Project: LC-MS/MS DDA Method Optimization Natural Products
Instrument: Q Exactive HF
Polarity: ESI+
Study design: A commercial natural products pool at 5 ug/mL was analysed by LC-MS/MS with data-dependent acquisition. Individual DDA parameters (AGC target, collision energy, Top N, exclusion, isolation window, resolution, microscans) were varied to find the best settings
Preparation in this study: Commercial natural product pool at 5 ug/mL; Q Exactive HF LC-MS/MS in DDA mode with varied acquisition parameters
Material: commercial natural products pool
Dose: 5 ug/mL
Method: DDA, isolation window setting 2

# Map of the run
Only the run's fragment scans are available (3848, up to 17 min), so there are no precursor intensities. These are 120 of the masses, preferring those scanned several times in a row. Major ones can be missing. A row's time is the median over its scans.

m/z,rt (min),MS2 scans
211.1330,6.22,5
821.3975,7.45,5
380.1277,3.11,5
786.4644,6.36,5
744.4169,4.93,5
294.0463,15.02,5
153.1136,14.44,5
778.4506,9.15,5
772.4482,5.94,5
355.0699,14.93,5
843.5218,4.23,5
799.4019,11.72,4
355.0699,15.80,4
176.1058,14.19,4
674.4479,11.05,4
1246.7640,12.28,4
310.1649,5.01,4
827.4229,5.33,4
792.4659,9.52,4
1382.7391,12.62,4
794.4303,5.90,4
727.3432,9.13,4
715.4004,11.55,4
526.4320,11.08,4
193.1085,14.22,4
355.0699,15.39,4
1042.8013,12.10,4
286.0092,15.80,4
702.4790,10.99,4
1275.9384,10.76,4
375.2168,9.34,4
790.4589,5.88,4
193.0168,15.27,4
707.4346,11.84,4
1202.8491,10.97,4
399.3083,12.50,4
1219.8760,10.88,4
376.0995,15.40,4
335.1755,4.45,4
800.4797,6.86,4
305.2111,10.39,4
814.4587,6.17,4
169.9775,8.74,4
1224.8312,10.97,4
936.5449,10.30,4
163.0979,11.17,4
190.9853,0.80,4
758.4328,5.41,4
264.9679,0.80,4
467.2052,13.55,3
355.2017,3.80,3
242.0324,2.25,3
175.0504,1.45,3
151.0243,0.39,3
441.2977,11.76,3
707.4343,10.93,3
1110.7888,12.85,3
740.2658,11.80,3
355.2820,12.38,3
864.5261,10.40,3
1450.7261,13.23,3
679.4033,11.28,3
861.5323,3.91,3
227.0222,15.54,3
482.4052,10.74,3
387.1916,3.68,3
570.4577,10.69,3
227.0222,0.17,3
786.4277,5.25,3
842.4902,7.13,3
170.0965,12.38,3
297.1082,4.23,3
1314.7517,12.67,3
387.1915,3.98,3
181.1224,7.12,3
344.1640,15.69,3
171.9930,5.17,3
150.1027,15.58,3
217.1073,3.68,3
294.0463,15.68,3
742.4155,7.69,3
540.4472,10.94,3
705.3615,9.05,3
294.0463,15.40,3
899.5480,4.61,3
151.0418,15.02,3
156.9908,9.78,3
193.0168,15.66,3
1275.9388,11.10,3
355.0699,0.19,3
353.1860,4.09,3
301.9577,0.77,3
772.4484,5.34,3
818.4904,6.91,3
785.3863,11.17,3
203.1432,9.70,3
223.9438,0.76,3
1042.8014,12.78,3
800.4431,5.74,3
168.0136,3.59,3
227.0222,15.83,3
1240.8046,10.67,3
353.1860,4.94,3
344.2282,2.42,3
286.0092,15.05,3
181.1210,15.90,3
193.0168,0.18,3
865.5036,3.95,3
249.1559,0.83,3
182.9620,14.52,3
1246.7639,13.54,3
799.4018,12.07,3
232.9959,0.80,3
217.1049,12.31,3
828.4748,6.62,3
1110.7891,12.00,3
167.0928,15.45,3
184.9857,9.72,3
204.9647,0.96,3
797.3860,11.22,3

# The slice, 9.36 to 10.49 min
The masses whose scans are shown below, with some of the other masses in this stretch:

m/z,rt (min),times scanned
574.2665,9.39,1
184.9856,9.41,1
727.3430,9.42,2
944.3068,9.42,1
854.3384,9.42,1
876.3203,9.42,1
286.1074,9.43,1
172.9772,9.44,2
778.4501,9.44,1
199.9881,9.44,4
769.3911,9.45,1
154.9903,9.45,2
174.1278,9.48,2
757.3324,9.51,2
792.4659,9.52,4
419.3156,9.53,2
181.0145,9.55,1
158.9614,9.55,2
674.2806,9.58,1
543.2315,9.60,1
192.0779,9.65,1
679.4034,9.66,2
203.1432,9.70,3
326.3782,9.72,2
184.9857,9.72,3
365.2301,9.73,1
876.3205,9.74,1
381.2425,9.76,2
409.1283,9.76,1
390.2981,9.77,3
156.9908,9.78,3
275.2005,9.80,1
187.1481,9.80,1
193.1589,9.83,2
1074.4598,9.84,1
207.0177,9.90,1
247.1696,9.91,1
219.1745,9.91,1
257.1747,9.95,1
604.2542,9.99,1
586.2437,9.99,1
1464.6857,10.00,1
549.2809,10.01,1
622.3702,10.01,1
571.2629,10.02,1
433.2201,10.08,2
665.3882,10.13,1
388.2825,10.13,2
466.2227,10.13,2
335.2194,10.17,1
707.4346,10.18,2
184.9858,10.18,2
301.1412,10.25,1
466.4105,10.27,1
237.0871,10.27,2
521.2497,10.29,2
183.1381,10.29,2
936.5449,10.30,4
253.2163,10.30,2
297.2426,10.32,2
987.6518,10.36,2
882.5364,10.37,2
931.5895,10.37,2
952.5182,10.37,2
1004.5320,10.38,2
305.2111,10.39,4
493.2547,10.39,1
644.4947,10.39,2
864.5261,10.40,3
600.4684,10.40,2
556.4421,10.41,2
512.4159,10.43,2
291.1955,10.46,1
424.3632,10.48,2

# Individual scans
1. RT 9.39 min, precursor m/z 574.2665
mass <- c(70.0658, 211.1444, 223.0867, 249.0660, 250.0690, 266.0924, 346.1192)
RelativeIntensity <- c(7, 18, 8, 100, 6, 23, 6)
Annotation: Tentative composition C31H36N5O6+.
Assigned peaks:
- 70.0658 C4H8N+
- 211.1444 C11H19N2O2+
- 223.0867 C14H11N2O+
- 249.0660 C15H9N2O2+
- 266.0924 C15H12N3O2+
- 346.1192 C20H16N3O3+

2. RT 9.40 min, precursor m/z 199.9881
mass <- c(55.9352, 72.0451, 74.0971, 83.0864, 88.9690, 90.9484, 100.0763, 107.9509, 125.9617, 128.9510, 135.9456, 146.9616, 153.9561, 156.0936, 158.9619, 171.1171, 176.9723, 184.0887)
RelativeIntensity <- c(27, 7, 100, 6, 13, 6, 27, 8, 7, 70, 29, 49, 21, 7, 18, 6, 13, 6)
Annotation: Likely inorganic or metal-containing ion.

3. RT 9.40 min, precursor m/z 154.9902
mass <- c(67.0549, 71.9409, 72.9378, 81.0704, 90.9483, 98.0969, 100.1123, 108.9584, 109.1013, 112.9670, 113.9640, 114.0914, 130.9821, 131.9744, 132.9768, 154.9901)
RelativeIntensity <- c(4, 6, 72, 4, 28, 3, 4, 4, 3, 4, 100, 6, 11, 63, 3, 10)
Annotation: Likely inorganic or metal-containing ion.

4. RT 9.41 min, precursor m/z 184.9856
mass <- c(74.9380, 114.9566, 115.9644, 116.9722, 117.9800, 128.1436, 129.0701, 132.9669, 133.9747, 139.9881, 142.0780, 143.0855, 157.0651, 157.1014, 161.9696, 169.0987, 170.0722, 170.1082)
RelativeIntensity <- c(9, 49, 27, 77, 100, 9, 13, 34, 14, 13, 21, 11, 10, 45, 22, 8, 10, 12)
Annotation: Likely inorganic or metal-containing ion. A better scan would help confirm this.

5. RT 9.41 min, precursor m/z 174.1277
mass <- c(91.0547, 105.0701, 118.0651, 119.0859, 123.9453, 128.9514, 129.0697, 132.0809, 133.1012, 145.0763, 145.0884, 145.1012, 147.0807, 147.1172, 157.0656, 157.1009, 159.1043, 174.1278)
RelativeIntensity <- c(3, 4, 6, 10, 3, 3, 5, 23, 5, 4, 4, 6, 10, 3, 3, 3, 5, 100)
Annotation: Ion C12H16N+, likely [M+H]+ of C12H15N; structure open.
Possible structures for C12H15N [M+H]+ (probability):
- 2,2,4-Trimethyl-1,2-dihydroquinoline, CC1=CC(C)(C)Nc2ccccc21: 15%
- C=C(C)C1CC=C(C)C(=CC#N)C1: 4%
- 2-(2-propan-2-ylphenyl)propanenitrile, CC(C)c1ccccc1C(C)C#N: 3%
- none of these: 78%
Assigned peaks:
- 91.0547 C7H7+ (C5H9N lost)
- 105.0701 C8H9+ (C4H7N lost)
- 118.0651 C8H8N+ (C4H8 lost)
- 119.0859 C9H11+ (C3H5N lost)
- 129.0697 C10H9+ (C2H7N lost)
- 132.0809 C9H10N+ (C3H6 lost)
- 133.1012 C10H13+ (C2H3N lost)
- 145.0884 C10H11N+•
- 145.1012 C11H13+ (CH3N lost)
- 147.1172 C11H15+ (HCN lost)
- 157.1009 C12H13+ (NH3 lost)
- 159.1043 C11H13N+•
- 174.1278 precursor

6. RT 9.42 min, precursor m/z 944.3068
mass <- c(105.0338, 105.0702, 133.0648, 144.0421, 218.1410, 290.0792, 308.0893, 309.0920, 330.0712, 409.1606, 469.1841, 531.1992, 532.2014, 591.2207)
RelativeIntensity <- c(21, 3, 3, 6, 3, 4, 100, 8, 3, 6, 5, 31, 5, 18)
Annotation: Tentative composition C48H50F3NNaO14+.
Possible structures for C48H50F3NO14 [M+Na]+ (probability):
- CC(=O)OC1C(=O)C2(C)C(O)CC3OCC3(OC(C)=O)C2C(OC(=O)c2ccccc2)C2(O)CC(OC(=O)C(O)C(NC(=O)c3ccccc3)c3ccc(C(F)(F)F)cc3)C(C)=C1C2(C)C: 28%
- CC(=O)OC1C(=O)C2(C)C(O)CC3OCC3(OC(C)=O)C2C(OC(=O)c2ccccc2)C2C(O)C(OC(=O)C(O)C(NC(=O)c3ccccc3)c3ccc(C(F)(F)F)cc3)C(C)=C1C2(C)C: 3%
- none of these: 69%
Assigned peaks:
- 144.0421 C7H7NNaO+

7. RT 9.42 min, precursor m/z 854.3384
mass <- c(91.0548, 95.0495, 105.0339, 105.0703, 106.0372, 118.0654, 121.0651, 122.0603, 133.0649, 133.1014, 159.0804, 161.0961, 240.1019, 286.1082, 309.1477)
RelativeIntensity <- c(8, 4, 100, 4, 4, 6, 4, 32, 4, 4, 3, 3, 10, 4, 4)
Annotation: [M+H]+ of C47H51NO14; best candidate, uncertain: Paclitaxel, CC(=O)OC1C(=O)C2(C)C(O)CC3OCC3(OC(C)=O)C2C(OC(=O)c2ccccc2)C2(O)CC(OC(=O)C(O)C(NC(=O)c3ccccc3)c3ccccc3)C(C)=C1C2(C)C. Likely class: Prenol lipids.
Possible structures for C47H51NO14 [M+H]+ (probability):
- Paclitaxel, CC(=O)OC1C(=O)C2(C)C(O)CC3OCC3(OC(C)=O)C2C(OC(=O)c2ccccc2)C2(O)CC(OC(=O)C(O)C(NC(=O)c3ccccc3)c3ccccc3)C(C)=C1C2(C)C: 53%
- CC(=O)OC1C(=O)C2(C)C(O)CC3OCC3(OC(=O)c3ccccc3)C2C(OC(C)=O)C2(O)CC(OC(=O)C(O)C(NC(=O)c3ccccc3)c3ccccc3)C(C)=C1C2(C)C: 5%
- none of these: 42%
Assigned peaks:
- 91.0548 C7H7+
- 95.0495 C6H7O+
- 105.0339 C7H5O+
- 105.0703 C8H9+
- 118.0654 C8H8N+
- 122.0603 C7H8NO+
- 133.0649 C9H9O+
- 240.1019 C15H14NO2+
- 286.1082 C16H16NO4+

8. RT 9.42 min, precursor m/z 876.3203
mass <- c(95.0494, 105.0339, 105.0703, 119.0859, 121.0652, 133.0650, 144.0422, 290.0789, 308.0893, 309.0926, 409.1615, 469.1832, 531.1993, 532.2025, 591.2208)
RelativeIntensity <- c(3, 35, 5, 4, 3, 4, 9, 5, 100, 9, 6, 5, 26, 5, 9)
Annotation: Appears at about the same time as scan 7, and the two masses fit one molecule, C47H51NO14, as [M+H]+ there and [M+Na]+ here. [M+Na]+ of C47H51NO14; best candidate, uncertain: Paclitaxel, CC(=O)OC1C(=O)C2(C)C(O)CC3OCC3(OC(C)=O)C2C(OC(=O)c2ccccc2)C2(O)CC(OC(=O)C(O)C(NC(=O)c3ccccc3)c3ccccc3)C(C)=C1C2(C)C. Likely class: Prenol lipids.
Possible structures for C47H51NO14 [M+Na]+ (probability):
- Paclitaxel, CC(=O)OC1C(=O)C2(C)C(O)CC3OCC3(OC(C)=O)C2C(OC(=O)c2ccccc2)C2(O)CC(OC(=O)C(O)C(NC(=O)c3ccccc3)c3ccccc3)C(C)=C1C2(C)C: 56%
- CC(=O)OC1C(=O)C2(C)C(O)CC3OCC3(OC(=O)c3ccccc3)C2C(OC(C)=O)C2(O)CC(OC(=O)C(O)C(NC(=O)c3ccccc3)c3ccccc3)C(C)=C1C2(C)C: 5%
- CC(=O)OC1C(=O)C2(C)C(O)CC(OC(C)=O)C3(CO3)C2C(OC(=O)c2ccccc2)C2(O)CC(OC(=O)C(O)C(NC(=O)c3ccccc3)c3ccccc3)C(C)=C1C2(C)C: 4%
- none of these: 35%
Assigned peaks:
- 105.0339 C7H5O+
- 105.0703 C8H9+
- 144.0422 C7H7NNaO+
- 290.0789 C16H13NNaO3+
- 308.0893 C16H15NNaO4+
- 531.1993 C29H32NaO8+
- 591.2208 C31H36NaO10+

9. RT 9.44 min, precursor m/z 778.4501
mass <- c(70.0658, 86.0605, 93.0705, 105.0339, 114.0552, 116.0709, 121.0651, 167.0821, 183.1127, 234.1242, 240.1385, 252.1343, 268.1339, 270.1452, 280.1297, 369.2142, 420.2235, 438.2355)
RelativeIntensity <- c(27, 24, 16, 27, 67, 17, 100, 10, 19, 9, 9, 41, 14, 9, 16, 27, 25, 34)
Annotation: Low-mass fragments fit 167.0821 C8H11N2O2+, 121.0651 C8H9O+, 116.0709 C5H10NO2+, 114.0552 C5H8NO2+, 93.0705 C7H9+, 86.0605 C4H8NO+.

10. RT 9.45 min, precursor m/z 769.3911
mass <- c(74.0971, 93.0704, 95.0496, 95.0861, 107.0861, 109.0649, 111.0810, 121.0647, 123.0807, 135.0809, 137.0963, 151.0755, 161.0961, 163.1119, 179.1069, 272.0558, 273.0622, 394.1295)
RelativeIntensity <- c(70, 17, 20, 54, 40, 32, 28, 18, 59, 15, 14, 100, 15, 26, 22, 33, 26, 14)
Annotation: Ion C41H57N2O12+, likely [M+H]+ of C41H56N2O12; structure open.
Possible structures for C41H56N2O12 [M+H]+ (probability):
- CCN(CC)C(=O)COc1cc2c(O)c3c(O)c(C)c4c(c13)C(=O)C(C)(OC=CC(OC)C(C)C(O)C(C)C(O)C(C)C(O)C(C)C=CC=C(C)C(=O)N2)O4: 29%
- CCCNCc1c2c(O)c3c(O)c(C)c4c(c3c1O)C(=O)C(C)(OC=CC(OC)C(C)C(OC(C)=O)C(C)C(O)C(C)C(O)C(C)C=CC=C(C)C(=O)N2)O4: 7%
- none of these: 64%
Assigned peaks:
- 74.0971 C4H12N+
- 93.0704 C7H9+
- 95.0496 C6H7O+
- 95.0861 C7H11+
- 107.0861 C8H11+
- 109.0649 C7H9O+
- 111.0810 C7H11O+
- 121.0647 C8H9O+
- 123.0807 C8H11O+
- 135.0809 C9H11O+
- 137.0963 C9H13O+
- 151.0755 C9H11O2+
- 161.0961 C11H13O+
- 163.1119 C11H15O+
- 179.1069 C11H15O2+
- 272.0558 C14H10NO5+
- 394.1295 C22H20NO6+

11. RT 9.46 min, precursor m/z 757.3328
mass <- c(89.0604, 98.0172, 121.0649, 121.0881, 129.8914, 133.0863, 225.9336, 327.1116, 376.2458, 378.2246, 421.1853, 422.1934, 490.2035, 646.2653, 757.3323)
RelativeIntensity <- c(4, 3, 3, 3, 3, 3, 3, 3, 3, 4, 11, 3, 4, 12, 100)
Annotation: Low-mass fragments fit 133.0863 C6H13O3+, 121.0649 C8H9O+. Candidate ion formulas, none certain: C42H49N2O11+ 0.11.

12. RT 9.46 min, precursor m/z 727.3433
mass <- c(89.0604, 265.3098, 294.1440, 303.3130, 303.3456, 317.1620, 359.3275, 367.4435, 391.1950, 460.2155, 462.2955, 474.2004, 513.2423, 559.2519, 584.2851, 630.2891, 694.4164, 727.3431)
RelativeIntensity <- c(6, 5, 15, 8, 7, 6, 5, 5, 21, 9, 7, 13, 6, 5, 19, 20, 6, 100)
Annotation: Tentatively Antibiotic A-54556B, CC=CC=CC=CC(=O)NC(Cc1ccccc1)C(=O)NC1COC(=O)C2CCCN2C(=O)C(C)NC(=O)C(C)N(C)C(=O)C2CCCN2C1=O or a related isomer (C37H48N6O8, [M+Na]+).
Assigned peaks:
- 559.2519 C26H35N6O8+
- 584.2851 C31H39N5NaO5+
- 630.2891 C32H41N5NaO7+ (C5H7NO lost)
- 727.3431 precursor

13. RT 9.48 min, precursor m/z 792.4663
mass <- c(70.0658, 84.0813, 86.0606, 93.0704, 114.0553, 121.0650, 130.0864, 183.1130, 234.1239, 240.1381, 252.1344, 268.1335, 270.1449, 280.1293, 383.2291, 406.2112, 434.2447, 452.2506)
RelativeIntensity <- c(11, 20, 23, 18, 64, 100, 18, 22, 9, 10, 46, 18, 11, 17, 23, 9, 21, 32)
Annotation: Low-mass fragments fit 130.0864 C6H12NO2+, 121.0650 C8H9O+, 114.0553 C5H8NO2+, 93.0704 C7H9+, 86.0606 C4H8NO+, 84.0813 C5H10N+.

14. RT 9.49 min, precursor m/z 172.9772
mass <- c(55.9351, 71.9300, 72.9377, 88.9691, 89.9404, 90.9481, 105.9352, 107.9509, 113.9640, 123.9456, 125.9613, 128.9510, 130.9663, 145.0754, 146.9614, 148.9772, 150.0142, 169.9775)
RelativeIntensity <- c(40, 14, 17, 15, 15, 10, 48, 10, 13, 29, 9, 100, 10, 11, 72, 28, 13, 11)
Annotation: Likely inorganic or metal-containing ion.

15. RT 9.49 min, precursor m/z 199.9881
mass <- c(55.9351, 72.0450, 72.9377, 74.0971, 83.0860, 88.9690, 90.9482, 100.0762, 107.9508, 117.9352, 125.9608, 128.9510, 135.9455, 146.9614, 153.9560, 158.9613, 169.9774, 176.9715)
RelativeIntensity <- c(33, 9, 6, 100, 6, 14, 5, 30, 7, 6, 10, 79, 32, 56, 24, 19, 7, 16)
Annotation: Likely inorganic or metal-containing ion.

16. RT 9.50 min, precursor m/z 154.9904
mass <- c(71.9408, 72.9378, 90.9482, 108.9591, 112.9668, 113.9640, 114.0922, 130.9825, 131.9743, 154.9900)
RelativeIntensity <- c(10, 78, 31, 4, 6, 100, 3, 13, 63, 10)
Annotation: Likely inorganic or metal-containing ion.

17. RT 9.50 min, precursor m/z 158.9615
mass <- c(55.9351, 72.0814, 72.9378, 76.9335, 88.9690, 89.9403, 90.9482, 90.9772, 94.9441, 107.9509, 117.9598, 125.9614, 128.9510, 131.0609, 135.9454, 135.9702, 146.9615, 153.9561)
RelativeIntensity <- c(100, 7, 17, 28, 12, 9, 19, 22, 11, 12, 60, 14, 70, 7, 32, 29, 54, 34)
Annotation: Likely salt cluster ion.

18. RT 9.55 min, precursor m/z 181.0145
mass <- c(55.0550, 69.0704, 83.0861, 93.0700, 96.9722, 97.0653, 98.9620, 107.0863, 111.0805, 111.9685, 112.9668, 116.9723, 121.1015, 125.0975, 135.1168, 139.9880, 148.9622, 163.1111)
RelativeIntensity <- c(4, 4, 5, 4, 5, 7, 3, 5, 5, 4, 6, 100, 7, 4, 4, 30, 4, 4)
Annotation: Likely inorganic or metal-containing ion.

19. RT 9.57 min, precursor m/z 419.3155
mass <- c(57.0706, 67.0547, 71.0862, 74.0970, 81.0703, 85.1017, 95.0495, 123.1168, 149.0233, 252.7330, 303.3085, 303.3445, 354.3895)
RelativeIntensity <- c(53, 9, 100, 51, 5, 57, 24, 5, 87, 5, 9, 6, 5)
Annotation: Ion C26H43O4+, likely [M+H]+ of C26H42O4; structure open. Likely class: Benzene and substituted derivatives.
Assigned peaks:
- 57.0706 C4H9+
- 67.0547 C5H7+
- 71.0862 C5H11+
- 81.0703 C6H9+
- 85.1017 C6H13+
- 95.0495 C6H7O+
- 123.1168 C9H15+
- 149.0233 C8H5O3+

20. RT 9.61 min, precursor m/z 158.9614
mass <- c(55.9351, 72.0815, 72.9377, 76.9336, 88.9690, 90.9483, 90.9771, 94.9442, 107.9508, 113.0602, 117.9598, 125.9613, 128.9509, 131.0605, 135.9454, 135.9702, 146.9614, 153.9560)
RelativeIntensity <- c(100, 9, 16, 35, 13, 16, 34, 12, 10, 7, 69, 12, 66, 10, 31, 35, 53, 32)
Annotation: Likely salt cluster ion.

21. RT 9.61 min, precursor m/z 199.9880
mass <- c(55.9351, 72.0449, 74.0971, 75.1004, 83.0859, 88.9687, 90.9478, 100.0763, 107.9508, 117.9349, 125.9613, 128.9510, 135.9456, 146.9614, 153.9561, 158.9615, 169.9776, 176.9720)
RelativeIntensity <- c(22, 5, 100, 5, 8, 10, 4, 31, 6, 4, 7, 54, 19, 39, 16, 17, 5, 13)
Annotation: Likely inorganic or metal-containing ion.

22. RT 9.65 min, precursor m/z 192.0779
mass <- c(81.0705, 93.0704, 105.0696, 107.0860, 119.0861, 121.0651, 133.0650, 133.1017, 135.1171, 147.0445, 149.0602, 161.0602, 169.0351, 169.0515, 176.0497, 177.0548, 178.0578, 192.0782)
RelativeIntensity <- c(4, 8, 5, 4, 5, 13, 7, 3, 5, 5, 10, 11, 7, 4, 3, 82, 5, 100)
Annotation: Low-mass fragments fit 121.0651 C8H9O+, 119.0861 C9H11+, 93.0704 C7H9+.

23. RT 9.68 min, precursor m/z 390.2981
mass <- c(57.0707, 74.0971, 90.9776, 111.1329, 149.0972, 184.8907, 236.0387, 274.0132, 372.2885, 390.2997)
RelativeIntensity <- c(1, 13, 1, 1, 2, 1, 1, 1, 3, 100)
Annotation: Tentative composition C24H40NO3+.
Assigned peaks:
- 57.0707 C4H9+
- 74.0971 C4H12N+
- 149.0972 C10H13O+
- 390.2997 precursor

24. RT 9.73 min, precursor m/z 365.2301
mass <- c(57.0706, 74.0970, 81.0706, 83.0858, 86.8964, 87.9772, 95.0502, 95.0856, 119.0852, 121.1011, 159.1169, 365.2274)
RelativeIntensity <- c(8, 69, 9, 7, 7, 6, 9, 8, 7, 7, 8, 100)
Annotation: Low-mass fragments fit 159.1169 C12H15+, 121.1011 C9H13+, 95.0856 C7H11+, 83.0858 C6H11+, 74.0970 C4H12N+.

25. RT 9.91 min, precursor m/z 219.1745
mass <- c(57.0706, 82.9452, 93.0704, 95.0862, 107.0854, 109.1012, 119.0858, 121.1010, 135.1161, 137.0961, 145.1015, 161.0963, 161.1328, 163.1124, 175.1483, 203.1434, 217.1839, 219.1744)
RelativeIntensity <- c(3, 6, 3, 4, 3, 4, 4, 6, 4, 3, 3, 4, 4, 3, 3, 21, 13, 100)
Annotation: Ion C15H23O+, likely [M+H]+ of C15H22O; structure open.
Assigned peaks:
- 57.0706 C4H9+
- 93.0704 C7H9+
- 95.0862 C7H11+
- 107.0854 C8H11+
- 109.1012 C8H13+
- 119.0858 C9H11+
- 121.1010 C9H13+ (C6H10O lost)
- 135.1161 C10H15+ (C5H8O lost)
- 137.0961 C9H13O+ (C6H10 lost)
- 145.1015 C11H13+ (C4H10O lost)
- 161.0963 C11H13O+ (C4H10 lost)
- 161.1328 C12H17+ (C3H6O lost)
- 163.1124 C11H15O+ (C4H8 lost)
- 175.1483 C13H19+ (C2H4O lost)
- 203.1434 C14H19O+ (CH4 lost)
- 219.1744 precursor

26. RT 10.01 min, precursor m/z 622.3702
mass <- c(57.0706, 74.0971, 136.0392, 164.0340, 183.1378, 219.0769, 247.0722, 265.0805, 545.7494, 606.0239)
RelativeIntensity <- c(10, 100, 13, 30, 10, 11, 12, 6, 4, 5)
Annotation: Low-mass fragments fit 164.0340 C8H6NO3+, 136.0392 C7H6NO2+.

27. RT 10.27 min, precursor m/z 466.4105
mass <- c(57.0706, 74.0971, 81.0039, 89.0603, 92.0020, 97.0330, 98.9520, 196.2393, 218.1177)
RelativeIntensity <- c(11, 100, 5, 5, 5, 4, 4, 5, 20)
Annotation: Tentative composition C25H56NO6+.
Assigned peaks:
- 57.0706 C4H9+

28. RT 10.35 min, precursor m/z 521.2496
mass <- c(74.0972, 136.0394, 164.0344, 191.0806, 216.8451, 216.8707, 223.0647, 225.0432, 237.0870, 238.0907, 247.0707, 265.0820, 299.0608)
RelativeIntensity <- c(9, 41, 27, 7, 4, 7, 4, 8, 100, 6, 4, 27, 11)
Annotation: [M+H]+ of C26H36N2O9; best candidate, uncertain: Antimycin A3, CCCCC1C(=O)OC(C)C(NC(=O)c2cccc(NC=O)c2O)C(=O)OC(C)C1OC(=O)CC(C)C. Likely class: Benzene and substituted derivatives.
Possible structures for C26H36N2O9 [M+H]+ (probability):
- Antimycin A3, CCCCC1C(=O)OC(C)C(NC(=O)c2cccc(NC=O)c2O)C(=O)OC(C)C1OC(=O)CC(C)C: 68%
- Antimycin A3a 2'R-epimer, CCCCC1C(=O)OC(C)C(NC(=O)c2cccc(NC=O)c2O)C(=O)OC(C)C1OC(=O)C(C)CC: 7%
- none of these: 25%
Assigned peaks:
- 74.0972 C4H12N+
- 136.0394 C7H6NO2+
- 164.0344 C8H6NO3+
- 237.0870 C11H13N2O4+
- 265.0820 C12H13N2O5+

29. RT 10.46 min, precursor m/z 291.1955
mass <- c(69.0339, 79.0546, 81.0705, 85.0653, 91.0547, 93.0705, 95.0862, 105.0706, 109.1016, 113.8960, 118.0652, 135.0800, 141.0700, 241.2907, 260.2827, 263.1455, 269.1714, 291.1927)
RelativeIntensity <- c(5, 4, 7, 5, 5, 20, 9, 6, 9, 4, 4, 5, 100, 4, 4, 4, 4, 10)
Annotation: Ion formula C18H27O3+; adduct and structure open. A better scan would help confirm this.
Assigned peaks:
- 69.0339 C4H5O+
- 81.0705 C6H9+
- 85.0653 C5H9O+
- 91.0547 C7H7+
- 93.0705 C7H9+
- 95.0862 C7H11+
- 105.0706 C8H9+
- 109.1016 C8H13+
- 135.0800 C9H11O+
- 141.0700 C11H9+
- 291.1927 precursor

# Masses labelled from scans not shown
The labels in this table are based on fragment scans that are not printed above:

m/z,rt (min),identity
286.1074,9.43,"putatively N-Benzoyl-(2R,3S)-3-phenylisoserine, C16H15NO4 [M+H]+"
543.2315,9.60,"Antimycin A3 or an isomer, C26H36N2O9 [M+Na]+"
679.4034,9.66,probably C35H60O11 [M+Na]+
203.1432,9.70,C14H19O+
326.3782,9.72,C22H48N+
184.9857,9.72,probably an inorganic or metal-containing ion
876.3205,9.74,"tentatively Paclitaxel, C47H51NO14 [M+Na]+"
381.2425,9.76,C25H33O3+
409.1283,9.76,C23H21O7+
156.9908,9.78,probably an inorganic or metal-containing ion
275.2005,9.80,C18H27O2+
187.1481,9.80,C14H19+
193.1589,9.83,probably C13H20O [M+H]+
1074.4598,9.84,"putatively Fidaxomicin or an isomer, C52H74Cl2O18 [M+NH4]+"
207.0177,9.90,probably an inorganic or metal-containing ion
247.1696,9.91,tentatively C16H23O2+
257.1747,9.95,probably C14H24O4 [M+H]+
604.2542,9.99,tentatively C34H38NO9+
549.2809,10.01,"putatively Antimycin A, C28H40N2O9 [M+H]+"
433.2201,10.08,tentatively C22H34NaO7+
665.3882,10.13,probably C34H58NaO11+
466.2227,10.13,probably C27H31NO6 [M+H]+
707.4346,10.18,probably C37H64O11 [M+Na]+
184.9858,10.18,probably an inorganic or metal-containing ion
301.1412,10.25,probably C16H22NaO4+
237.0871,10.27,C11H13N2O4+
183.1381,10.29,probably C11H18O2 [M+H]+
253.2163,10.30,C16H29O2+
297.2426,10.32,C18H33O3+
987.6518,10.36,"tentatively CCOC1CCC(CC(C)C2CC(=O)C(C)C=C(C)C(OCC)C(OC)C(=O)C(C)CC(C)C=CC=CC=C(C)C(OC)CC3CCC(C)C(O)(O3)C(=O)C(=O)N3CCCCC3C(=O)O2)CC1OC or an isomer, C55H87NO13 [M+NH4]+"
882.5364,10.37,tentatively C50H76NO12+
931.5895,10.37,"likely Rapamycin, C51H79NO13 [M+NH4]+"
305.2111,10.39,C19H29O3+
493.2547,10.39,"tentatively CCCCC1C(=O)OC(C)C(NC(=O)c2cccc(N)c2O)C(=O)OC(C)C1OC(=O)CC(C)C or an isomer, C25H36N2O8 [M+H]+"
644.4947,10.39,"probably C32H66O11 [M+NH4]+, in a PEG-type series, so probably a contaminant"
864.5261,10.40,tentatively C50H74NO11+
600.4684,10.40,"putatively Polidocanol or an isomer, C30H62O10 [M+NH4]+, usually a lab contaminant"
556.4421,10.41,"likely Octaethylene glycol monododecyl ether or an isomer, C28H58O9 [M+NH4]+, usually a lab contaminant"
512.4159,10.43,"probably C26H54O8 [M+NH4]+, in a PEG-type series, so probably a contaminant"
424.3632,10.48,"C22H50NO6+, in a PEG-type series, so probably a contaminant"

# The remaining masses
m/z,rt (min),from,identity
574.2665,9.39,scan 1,tentatively C31H36N5O6+
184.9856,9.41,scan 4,probably an inorganic or metal-containing ion
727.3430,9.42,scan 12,"tentatively Antibiotic A-54556B or an isomer, C37H48N6O8 [M+Na]+"
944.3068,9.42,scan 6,tentatively C48H50F3NNaO14+
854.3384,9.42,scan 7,"tentatively Paclitaxel, C47H51NO14 [M+H]+"
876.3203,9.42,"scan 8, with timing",probably [M+Na]+ of the molecule that gives 854.3384 (tentatively Paclitaxel)
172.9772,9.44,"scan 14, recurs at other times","probably an inorganic or metal-containing ion (perhaps background, or a peak's tail)"
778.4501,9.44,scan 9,unlabelled
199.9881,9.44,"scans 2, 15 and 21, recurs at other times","probably an inorganic or metal-containing ion (perhaps background, or a peak's tail)"
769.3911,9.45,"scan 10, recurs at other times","probably C41H56N2O12 [M+H]+ (perhaps background, or a peak's tail)"
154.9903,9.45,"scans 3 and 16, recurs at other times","probably an inorganic or metal-containing ion (perhaps background, or a peak's tail)"
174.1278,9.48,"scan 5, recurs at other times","probably C12H15N [M+H]+ (perhaps background, or a peak's tail)"
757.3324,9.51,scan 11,unlabelled
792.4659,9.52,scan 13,unlabelled
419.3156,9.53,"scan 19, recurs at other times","probably C26H42O4 [M+H]+ (perhaps background, or a peak's tail)"
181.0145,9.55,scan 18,probably an inorganic or metal-containing ion
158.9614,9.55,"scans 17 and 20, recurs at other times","probably a salt cluster ion (perhaps background, or a peak's tail)"
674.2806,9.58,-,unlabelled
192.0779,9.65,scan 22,unlabelled
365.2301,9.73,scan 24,unlabelled
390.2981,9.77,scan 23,tentatively C24H40NO3+
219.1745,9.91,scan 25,probably C15H22O [M+H]+
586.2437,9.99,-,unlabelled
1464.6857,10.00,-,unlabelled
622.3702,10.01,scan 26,unlabelled
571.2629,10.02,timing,probably [M+Na]+ of the molecule that gives 549.2809 (putatively Antimycin A)
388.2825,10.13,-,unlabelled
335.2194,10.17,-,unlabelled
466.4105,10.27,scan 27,tentatively C25H56NO6+
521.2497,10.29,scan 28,"tentatively Antimycin A3, C26H36N2O9 [M+H]+"
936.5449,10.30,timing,probably [M+Na]+ of the molecule that gives 931.5895 (likely Rapamycin)
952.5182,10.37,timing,probably [M+K]+ of the molecule that gives 931.5895 (likely Rapamycin)
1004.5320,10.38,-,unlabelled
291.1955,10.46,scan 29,probably C18H27O3+

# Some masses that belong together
- At 9.42 min, 2 masses probably come from one molecule, tentatively Paclitaxel (C47H51NO14): 854.3384 [M+H]+ and 876.3203 [M+Na]+.
- At 10.01 min, 2 masses probably come from one molecule, putatively Antimycin A (C28H40N2O9): 549.2809 [M+H]+ and 571.2629 [M+Na]+.
- At 10.37 min, 3 masses probably come from one molecule, likely Rapamycin (C51H79NO13): 931.5895 [M+NH4]+, 936.5449 [M+Na]+ and 952.5182 [M+K]+.